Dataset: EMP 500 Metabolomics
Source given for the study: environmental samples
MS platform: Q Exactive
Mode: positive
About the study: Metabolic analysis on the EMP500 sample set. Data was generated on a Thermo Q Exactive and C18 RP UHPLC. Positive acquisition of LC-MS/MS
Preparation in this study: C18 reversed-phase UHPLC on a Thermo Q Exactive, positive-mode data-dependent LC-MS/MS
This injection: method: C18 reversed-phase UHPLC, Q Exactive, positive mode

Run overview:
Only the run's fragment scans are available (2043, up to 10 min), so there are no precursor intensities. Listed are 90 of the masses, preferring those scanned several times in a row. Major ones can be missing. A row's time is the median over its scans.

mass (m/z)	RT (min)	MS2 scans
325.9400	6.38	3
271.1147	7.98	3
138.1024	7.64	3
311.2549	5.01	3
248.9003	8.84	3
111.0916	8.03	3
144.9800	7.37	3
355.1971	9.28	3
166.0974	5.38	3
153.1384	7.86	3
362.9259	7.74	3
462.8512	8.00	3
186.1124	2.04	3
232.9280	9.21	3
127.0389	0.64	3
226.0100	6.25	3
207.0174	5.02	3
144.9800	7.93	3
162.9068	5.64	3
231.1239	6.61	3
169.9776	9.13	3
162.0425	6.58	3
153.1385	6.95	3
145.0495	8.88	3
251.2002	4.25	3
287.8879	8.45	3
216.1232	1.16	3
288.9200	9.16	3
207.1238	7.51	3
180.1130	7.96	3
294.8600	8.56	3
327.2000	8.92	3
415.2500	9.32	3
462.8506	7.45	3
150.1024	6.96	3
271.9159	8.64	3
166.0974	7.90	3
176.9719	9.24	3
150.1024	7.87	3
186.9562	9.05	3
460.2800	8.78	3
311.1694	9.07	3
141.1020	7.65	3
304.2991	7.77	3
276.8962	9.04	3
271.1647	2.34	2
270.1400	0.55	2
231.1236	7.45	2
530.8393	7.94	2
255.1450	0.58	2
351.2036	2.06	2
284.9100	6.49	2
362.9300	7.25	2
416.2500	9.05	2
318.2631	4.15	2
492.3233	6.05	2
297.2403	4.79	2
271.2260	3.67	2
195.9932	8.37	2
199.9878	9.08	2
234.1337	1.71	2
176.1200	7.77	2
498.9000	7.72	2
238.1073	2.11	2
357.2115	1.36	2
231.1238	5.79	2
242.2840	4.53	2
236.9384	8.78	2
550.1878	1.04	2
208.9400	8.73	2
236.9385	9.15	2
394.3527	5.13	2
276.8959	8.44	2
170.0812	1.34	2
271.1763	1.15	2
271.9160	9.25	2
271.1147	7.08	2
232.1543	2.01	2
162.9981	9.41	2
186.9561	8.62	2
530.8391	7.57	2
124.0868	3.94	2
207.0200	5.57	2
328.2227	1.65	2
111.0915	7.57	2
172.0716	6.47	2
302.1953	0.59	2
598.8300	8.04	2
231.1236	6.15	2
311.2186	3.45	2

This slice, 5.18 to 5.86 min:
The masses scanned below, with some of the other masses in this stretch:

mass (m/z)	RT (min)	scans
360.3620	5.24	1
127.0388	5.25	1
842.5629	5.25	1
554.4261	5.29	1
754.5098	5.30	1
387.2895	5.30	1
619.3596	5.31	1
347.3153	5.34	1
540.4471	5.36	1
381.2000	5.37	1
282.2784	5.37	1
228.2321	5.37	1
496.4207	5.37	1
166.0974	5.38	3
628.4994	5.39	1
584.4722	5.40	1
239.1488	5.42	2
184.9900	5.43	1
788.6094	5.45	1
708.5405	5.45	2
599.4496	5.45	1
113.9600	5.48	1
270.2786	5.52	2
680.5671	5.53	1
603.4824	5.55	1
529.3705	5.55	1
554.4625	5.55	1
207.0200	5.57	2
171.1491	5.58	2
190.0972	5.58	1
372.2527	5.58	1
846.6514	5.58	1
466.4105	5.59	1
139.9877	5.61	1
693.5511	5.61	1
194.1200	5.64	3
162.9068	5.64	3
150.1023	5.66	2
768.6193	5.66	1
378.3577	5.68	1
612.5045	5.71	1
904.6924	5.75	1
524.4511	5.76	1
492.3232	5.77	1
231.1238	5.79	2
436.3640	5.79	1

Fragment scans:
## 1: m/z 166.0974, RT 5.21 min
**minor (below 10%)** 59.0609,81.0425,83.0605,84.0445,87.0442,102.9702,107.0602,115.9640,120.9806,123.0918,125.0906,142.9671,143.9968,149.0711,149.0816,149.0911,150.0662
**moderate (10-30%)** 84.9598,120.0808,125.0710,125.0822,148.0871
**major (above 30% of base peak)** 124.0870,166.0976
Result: C8H12N3O+; most likely C8H11N3O as [M+H]+. No structure assigned. (p = 0.84).
Peak formulas, by exact mass:
  83.0605 = C4H7N2+
  84.0445 = C4H6NO+
  107.0602 = C6H7N2+
  124.0870 = C6H10N3+
  125.0710 = C6H9N2O+
  148.0871 = C8H10N3+
  166.0976 = C8H12N3O+ precursor

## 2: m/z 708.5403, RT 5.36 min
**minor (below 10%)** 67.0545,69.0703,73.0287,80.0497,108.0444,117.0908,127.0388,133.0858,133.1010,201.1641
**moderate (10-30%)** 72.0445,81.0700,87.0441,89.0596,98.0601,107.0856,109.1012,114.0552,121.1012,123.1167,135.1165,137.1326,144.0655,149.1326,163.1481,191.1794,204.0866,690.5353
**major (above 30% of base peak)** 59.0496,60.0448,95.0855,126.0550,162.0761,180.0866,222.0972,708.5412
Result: Likely Bacteriohopanetetrol carbapseudopentose ether, CC(CCC(O)C(O)C(O)COC1C(N)C(O)C(O)C1(O)CO)C1CCC2(C)C1CCC1(C)C2CCC2C3(C)CCCC(C)(C)C3CCC21C or a close isomer (C41H73NO8, [M+H]+). (p = 0.82). Class: Prenol lipids.
Chance of each structure for C41H73NO8 [M+H]+:
  Bacteriohopanetetrol carbapseudopentose ether, CC(CCC(O)C(O)C(O)COC1C(N)C(O)C(O)C1(O)CO)C1CCC2(C)C1CCC1(C)C2CCC2C3(C)CCCC(C)(C)C3CCC21C: 42%
  Bacteriohopanetetrol glucosamine, CC(CCC(O)C(O)C(O)COC1OC(CO)C(O)C(O)C1N)C1CCC2(C)C1CCC1(C)C2CCC2C3(C)CCCC(C)(C)C3CCC21C: 4%
  not listed: 54%
Peak formulas, by exact mass:
  59.0496 = C3H7O+
  60.0448 = C2H6NO+
  67.0545 = C5H7+
  69.0703 = C5H9+
  72.0445 = C3H6NO+
  73.0287 = C3H5O2+
  80.0497 = C5H6N+
  81.0700 = C6H9+
  87.0441 = C4H7O2+
  95.0855 = C7H11+
  98.0601 = C5H8NO+
  107.0856 = C8H11+
  108.0444 = C6H6NO+
  109.1012 = C8H13+
  114.0552 = C5H8NO2+
  117.0908 = C6H13O2+
  121.1012 = C9H13+
  123.1167 = C9H15+
  126.0550 = C6H8NO2+
  127.0388 = C6H7O3+
  133.1010 = C10H13+
  135.1165 = C10H15+
  137.1326 = C10H17+
  144.0655 = C6H10NO3+
  149.1326 = C11H17+
  162.0761 = C6H12NO4+
  163.1481 = C12H19+
  180.0866 = C6H14NO5+
  191.1794 = C14H23+
  201.1641 = C15H21+
  204.0866 = C8H14NO5+
  222.0972 = C8H16NO6+
  708.5412 = C41H74NO8+ precursor

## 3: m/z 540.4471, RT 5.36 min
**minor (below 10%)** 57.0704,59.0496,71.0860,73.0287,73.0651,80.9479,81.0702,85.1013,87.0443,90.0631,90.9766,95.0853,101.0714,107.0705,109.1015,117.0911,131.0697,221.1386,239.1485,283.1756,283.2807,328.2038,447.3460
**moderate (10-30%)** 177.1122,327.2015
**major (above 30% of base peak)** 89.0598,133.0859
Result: Tentatively CCCCCCCCCCCCCCOCCOCCOCCOCCOCCOCCOCCO or a related isomer (C28H58O8, [M+NH4]+). (p = 0.60). Class: Organooxygen compounds.
Peak formulas, by exact mass:
  59.0496 = C3H7O+
  327.2015 = C14H31O8+

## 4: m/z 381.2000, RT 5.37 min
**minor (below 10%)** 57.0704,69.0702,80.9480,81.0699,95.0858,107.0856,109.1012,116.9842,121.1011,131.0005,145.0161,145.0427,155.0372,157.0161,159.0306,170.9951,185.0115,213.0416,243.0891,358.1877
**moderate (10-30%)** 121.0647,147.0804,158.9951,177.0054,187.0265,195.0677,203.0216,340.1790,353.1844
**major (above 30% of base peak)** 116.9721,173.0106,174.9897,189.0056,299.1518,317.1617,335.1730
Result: By mass alone: 121.1011 C9H13+, 109.1012 C8H13+, 107.0856 C8H11+, 95.0858 C7H11+. Formula: undetermined. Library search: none.

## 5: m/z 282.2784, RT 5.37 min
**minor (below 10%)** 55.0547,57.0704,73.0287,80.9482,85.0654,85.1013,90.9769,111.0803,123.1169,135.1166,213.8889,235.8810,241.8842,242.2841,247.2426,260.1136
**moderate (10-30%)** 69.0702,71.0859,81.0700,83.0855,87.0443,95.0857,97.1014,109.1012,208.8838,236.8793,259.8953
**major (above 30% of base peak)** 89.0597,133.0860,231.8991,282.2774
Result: Composition C18H36NO+; not identified further. This scan alone may not settle the call. Some main peaks are unassigned, so the spectrum may be mixed.

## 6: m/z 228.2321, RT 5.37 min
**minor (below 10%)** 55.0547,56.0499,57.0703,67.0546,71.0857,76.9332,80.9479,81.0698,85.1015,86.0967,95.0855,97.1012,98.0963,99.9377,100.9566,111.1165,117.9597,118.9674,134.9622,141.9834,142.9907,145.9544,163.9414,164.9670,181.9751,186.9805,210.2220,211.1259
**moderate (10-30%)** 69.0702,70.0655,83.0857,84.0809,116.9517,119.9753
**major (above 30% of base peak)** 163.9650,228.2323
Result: Tentative composition C14H30NO+. This scan alone may not settle the call.

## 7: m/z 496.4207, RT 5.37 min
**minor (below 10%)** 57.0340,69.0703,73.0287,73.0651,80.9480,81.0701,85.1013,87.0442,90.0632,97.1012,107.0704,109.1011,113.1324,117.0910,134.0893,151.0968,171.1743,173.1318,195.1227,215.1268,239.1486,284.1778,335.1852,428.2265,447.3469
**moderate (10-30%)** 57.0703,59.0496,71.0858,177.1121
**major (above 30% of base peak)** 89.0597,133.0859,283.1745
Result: C26H58NO7+; most likely C26H54O7 as [M+NH4]+. No structure assigned. (p = 0.89).
Peak formulas, by exact mass:
  57.0703 = C4H9+
  59.0496 = C3H7O+
  71.0858 = C5H11+
  85.1013 = C6H13+
  117.0910 = C6H13O2+
  195.1227 = C8H19O5+
  215.1268 = C11H19O4+
  283.1745 = C12H27O7+

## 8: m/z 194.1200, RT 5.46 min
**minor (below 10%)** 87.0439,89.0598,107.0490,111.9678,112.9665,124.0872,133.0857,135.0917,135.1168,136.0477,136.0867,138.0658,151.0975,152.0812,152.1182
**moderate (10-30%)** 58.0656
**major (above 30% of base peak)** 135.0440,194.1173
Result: C11H16NO2+; most likely C11H15NO2 as [M+H]+. No structure assigned. (p = 0.89).
Peak formulas, by exact mass:
  58.0656 = C3H8N+
  135.0440 = C8H7O2+
  194.1173 = C11H16NO2+ precursor

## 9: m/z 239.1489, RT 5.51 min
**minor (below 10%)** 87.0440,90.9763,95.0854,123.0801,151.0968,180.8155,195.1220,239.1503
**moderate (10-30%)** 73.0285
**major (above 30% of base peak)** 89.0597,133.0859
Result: Likely pentaethylene glycol, OCCOCCOCCOCCOCCO (C10H22O6, [M+H]+). (p = 0.87). Class: Organooxygen compounds.
Chance of each structure for C10H22O6 [M+H]+:
  pentaethylene glycol, OCCOCCOCCOCCOCCO: 87%
  not listed: 13%
Peak formulas, by exact mass:
  73.0285 = C3H5O2+
  89.0597 = C4H9O2+ from *CCOCCO
  133.0859 = C6H13O3+ from *CCOCCOCCO
  195.1220 = C8H19O5+
  239.1503 = C10H23O6+ precursor

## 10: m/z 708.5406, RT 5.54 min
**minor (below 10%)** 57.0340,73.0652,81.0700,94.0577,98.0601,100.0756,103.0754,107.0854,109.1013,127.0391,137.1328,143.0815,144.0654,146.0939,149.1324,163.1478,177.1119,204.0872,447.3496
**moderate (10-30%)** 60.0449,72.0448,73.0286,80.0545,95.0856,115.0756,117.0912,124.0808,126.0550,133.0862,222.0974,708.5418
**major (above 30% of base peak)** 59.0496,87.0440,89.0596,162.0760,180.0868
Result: Tentatively Bacteriohopanetetrol carbapseudopentose ether, CC(CCC(O)C(O)C(O)COC1C(N)C(O)C(O)C1(O)CO)C1CCC2(C)C1CCC1(C)C2CCC2C3(C)CCCC(C)(C)C3CCC21C or a related isomer (C41H73NO8, [M+H]+). (p = 0.68). Class: Prenol lipids.
Chance of each structure for C41H73NO8 [M+H]+:
  Bacteriohopanetetrol carbapseudopentose ether, CC(CCC(O)C(O)C(O)COC1C(N)C(O)C(O)C1(O)CO)C1CCC2(C)C1CCC1(C)C2CCC2C3(C)CCCC(C)(C)C3CCC21C: 10%
  not listed: 90%
Peak formulas, by exact mass:
  57.0340 = C3H5O+
  59.0496 = C3H7O+
  60.0449 = C2H6NO+
  72.0448 = C3H6NO+
  73.0286 = C3H5O2+
  73.0652 = C4H9O+
  81.0700 = C6H9+
  87.0440 = C4H7O2+
  95.0856 = C7H11+
  98.0601 = C5H8NO+
  100.0756 = C5H10NO+
  103.0754 = C5H11O2+
  107.0854 = C8H11+
  109.1013 = C8H13+
  115.0756 = C6H11O2+
  117.0912 = C6H13O2+
  126.0550 = C6H8NO2+
  127.0391 = C6H7O3+
  137.1328 = C10H17+
  144.0654 = C6H10NO3+
  149.1324 = C11H17+
  162.0760 = C6H12NO4+
  163.1478 = C12H19+
  180.0868 = C6H14NO5+
  204.0872 = C8H14NO5+
  222.0974 = C8H16NO6+
  708.5418 = C41H74NO8+ precursor

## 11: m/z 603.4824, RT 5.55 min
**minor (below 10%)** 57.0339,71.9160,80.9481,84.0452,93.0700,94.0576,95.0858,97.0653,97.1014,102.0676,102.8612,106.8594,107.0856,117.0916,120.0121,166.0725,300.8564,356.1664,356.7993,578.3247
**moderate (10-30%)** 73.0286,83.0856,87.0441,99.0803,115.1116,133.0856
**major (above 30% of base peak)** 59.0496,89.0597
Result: Tentative composition C34H67O8+. (p = 0.59).
Peak formulas, by exact mass:
  57.0339 = C3H5O+
  59.0496 = C3H7O+
  73.0286 = C3H5O2+
  83.0856 = C6H11+
  87.0441 = C4H7O2+
  93.0700 = C7H9+
  95.0858 = C7H11+
  97.0653 = C6H9O+
  97.1014 = C7H13+
  99.0803 = C6H11O+
  107.0856 = C8H11+
  115.1116 = C7H15O+
  117.0916 = C6H13O2+

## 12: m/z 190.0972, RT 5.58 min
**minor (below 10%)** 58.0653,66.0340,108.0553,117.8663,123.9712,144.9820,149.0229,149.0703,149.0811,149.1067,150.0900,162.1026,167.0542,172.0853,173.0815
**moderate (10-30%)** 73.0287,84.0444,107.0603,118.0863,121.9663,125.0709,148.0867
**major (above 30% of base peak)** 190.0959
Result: Neutral losses: C2H2O to 148.0867. By mass alone: 148.0867 C8H10N3+, 108.0553 C5H6N3+, 107.0603 C6H7N2+, 84.0444 C4H6NO+, 66.0340 C4H4N+, 58.0653 C3H8N+. Formula: undetermined. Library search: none.

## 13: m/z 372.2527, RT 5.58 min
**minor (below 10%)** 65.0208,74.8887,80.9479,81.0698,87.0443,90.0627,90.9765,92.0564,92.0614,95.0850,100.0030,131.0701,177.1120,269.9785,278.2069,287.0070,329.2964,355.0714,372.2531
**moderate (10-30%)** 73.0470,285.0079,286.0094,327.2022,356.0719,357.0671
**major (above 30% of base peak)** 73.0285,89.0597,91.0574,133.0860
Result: By mass alone: 133.0860 C6H13O3+, 89.0597 C4H9O2+, 73.0285 C3H5O2+. Formula: undetermined. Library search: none.

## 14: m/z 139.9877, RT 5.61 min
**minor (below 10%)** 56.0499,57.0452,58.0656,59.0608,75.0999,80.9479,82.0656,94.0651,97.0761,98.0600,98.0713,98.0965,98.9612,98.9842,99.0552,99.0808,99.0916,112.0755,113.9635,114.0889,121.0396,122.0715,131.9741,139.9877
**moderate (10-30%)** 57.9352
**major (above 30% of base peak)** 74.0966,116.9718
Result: Formula: undetermined. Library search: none.

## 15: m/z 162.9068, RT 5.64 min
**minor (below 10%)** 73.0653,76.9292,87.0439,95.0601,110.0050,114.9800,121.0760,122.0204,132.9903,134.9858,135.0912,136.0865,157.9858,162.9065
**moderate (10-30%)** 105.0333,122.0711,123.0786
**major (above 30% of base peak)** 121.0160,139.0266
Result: Formula: undetermined. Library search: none.

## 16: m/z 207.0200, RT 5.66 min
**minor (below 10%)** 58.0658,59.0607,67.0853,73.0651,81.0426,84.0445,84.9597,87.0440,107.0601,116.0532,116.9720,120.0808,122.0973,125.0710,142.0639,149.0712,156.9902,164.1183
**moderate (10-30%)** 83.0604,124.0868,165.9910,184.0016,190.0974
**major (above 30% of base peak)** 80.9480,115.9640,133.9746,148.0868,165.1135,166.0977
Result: Formula: undetermined. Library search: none.

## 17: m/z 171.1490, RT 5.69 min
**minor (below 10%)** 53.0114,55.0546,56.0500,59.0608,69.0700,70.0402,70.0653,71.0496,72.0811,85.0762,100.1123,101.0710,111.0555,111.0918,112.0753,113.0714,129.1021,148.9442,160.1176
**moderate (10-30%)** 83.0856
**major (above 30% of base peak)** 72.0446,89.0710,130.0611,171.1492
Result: C9H19N2O+; most likely C9H18N2O as [M+H]+. No structure assigned. (p = 0.91).
Chance of each structure for C9H18N2O [M+H]+:
  3-amino-N-cyclohexylpropanamide, NCCC(=O)NC1CCCCC1: 21%
  3-amino-N-(1-methylcyclopentyl)propanamide, CC1(NC(=O)CCN)CCCC1: 5%
  2-amino-N-cyclohexylpropanamide, CC(N)C(=O)NC1CCCCC1: 3%
  3-Cyclohexyl-1,1-dimethylurea, CN(C)C(=O)NC1CCCCC1: 3%
  not listed: 68%
Peak formulas, by exact mass:
  59.0608 = C2H7N2+
  72.0446 = C3H6NO+
  83.0856 = C6H11+
  85.0762 = C4H9N2+
  89.0710 = C3H9N2O+
  171.1492 = C9H19N2O+ precursor

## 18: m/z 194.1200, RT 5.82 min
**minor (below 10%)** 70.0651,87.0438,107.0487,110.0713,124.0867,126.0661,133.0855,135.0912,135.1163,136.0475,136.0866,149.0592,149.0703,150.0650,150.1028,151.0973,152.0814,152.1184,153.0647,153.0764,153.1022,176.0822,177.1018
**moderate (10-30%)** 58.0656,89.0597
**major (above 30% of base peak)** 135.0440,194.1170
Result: C11H16NO2+; most likely C11H15NO2 as [M+H]+. No structure assigned. (p = 0.89).
Peak formulas, by exact mass:
  58.0656 = C3H8N+
  135.0440 = C8H7O2+
  135.1163 = C10H15+
  194.1170 = C11H16NO2+ precursor

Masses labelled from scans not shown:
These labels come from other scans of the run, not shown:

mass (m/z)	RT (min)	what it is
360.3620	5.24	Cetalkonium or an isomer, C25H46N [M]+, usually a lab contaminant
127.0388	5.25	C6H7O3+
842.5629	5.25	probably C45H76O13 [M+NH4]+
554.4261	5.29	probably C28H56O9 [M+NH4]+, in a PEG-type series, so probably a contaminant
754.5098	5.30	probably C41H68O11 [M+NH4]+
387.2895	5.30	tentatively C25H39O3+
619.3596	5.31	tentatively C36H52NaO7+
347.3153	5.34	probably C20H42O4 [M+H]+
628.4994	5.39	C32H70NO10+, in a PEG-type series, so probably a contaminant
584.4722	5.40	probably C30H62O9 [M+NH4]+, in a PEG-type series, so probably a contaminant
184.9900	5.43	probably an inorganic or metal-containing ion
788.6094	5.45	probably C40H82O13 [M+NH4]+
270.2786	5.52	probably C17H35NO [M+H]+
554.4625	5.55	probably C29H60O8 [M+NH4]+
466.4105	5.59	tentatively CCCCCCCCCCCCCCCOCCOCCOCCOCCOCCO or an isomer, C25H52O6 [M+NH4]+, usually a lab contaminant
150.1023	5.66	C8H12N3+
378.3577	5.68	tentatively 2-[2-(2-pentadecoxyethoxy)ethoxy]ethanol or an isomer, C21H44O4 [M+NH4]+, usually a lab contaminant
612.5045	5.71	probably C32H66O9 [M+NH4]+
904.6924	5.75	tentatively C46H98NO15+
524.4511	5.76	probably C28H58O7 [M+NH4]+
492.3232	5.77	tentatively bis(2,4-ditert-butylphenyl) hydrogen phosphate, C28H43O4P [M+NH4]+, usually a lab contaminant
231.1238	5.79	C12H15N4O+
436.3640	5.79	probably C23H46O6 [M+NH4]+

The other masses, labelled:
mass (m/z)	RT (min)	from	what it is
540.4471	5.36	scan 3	tentatively CCCCCCCCCCCCCCOCCOCCOCCOCCOCCOCCOCCO or an isomer, C28H58O8 [M+NH4]+, usually a lab contaminant
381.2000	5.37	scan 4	not assigned
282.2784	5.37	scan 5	probably C18H36NO+ (the spectrum may be mixed)
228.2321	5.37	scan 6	tentatively C14H30NO+
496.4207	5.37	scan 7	probably C26H54O7 [M+NH4]+, in a PEG-type series, so probably a contaminant
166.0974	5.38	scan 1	probably C8H11N3O [M+H]+
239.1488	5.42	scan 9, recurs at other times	likely pentaethylene glycol, C10H22O6 [M+H]+, usually a lab contaminant (perhaps background, or a peak's tail)
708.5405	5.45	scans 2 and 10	likely Bacteriohopanetetrol carbapseudopentose ether or an isomer, C41H73NO8 [M+H]+
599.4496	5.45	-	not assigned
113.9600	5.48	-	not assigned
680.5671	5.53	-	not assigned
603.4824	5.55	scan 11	tentatively C34H67O8+
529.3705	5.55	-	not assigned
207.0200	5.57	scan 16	not assigned
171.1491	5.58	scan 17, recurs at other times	probably C9H18N2O [M+H]+ (perhaps background, or a peak's tail)
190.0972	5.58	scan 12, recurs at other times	not assigned (perhaps background, or a peak's tail)
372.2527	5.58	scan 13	not assigned
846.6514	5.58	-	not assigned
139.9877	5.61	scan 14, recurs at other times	not assigned (perhaps background, or a peak's tail)
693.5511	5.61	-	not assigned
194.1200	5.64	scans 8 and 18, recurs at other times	probably C11H15NO2 [M+H]+ (perhaps background, or a peak's tail)
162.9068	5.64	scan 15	not assigned
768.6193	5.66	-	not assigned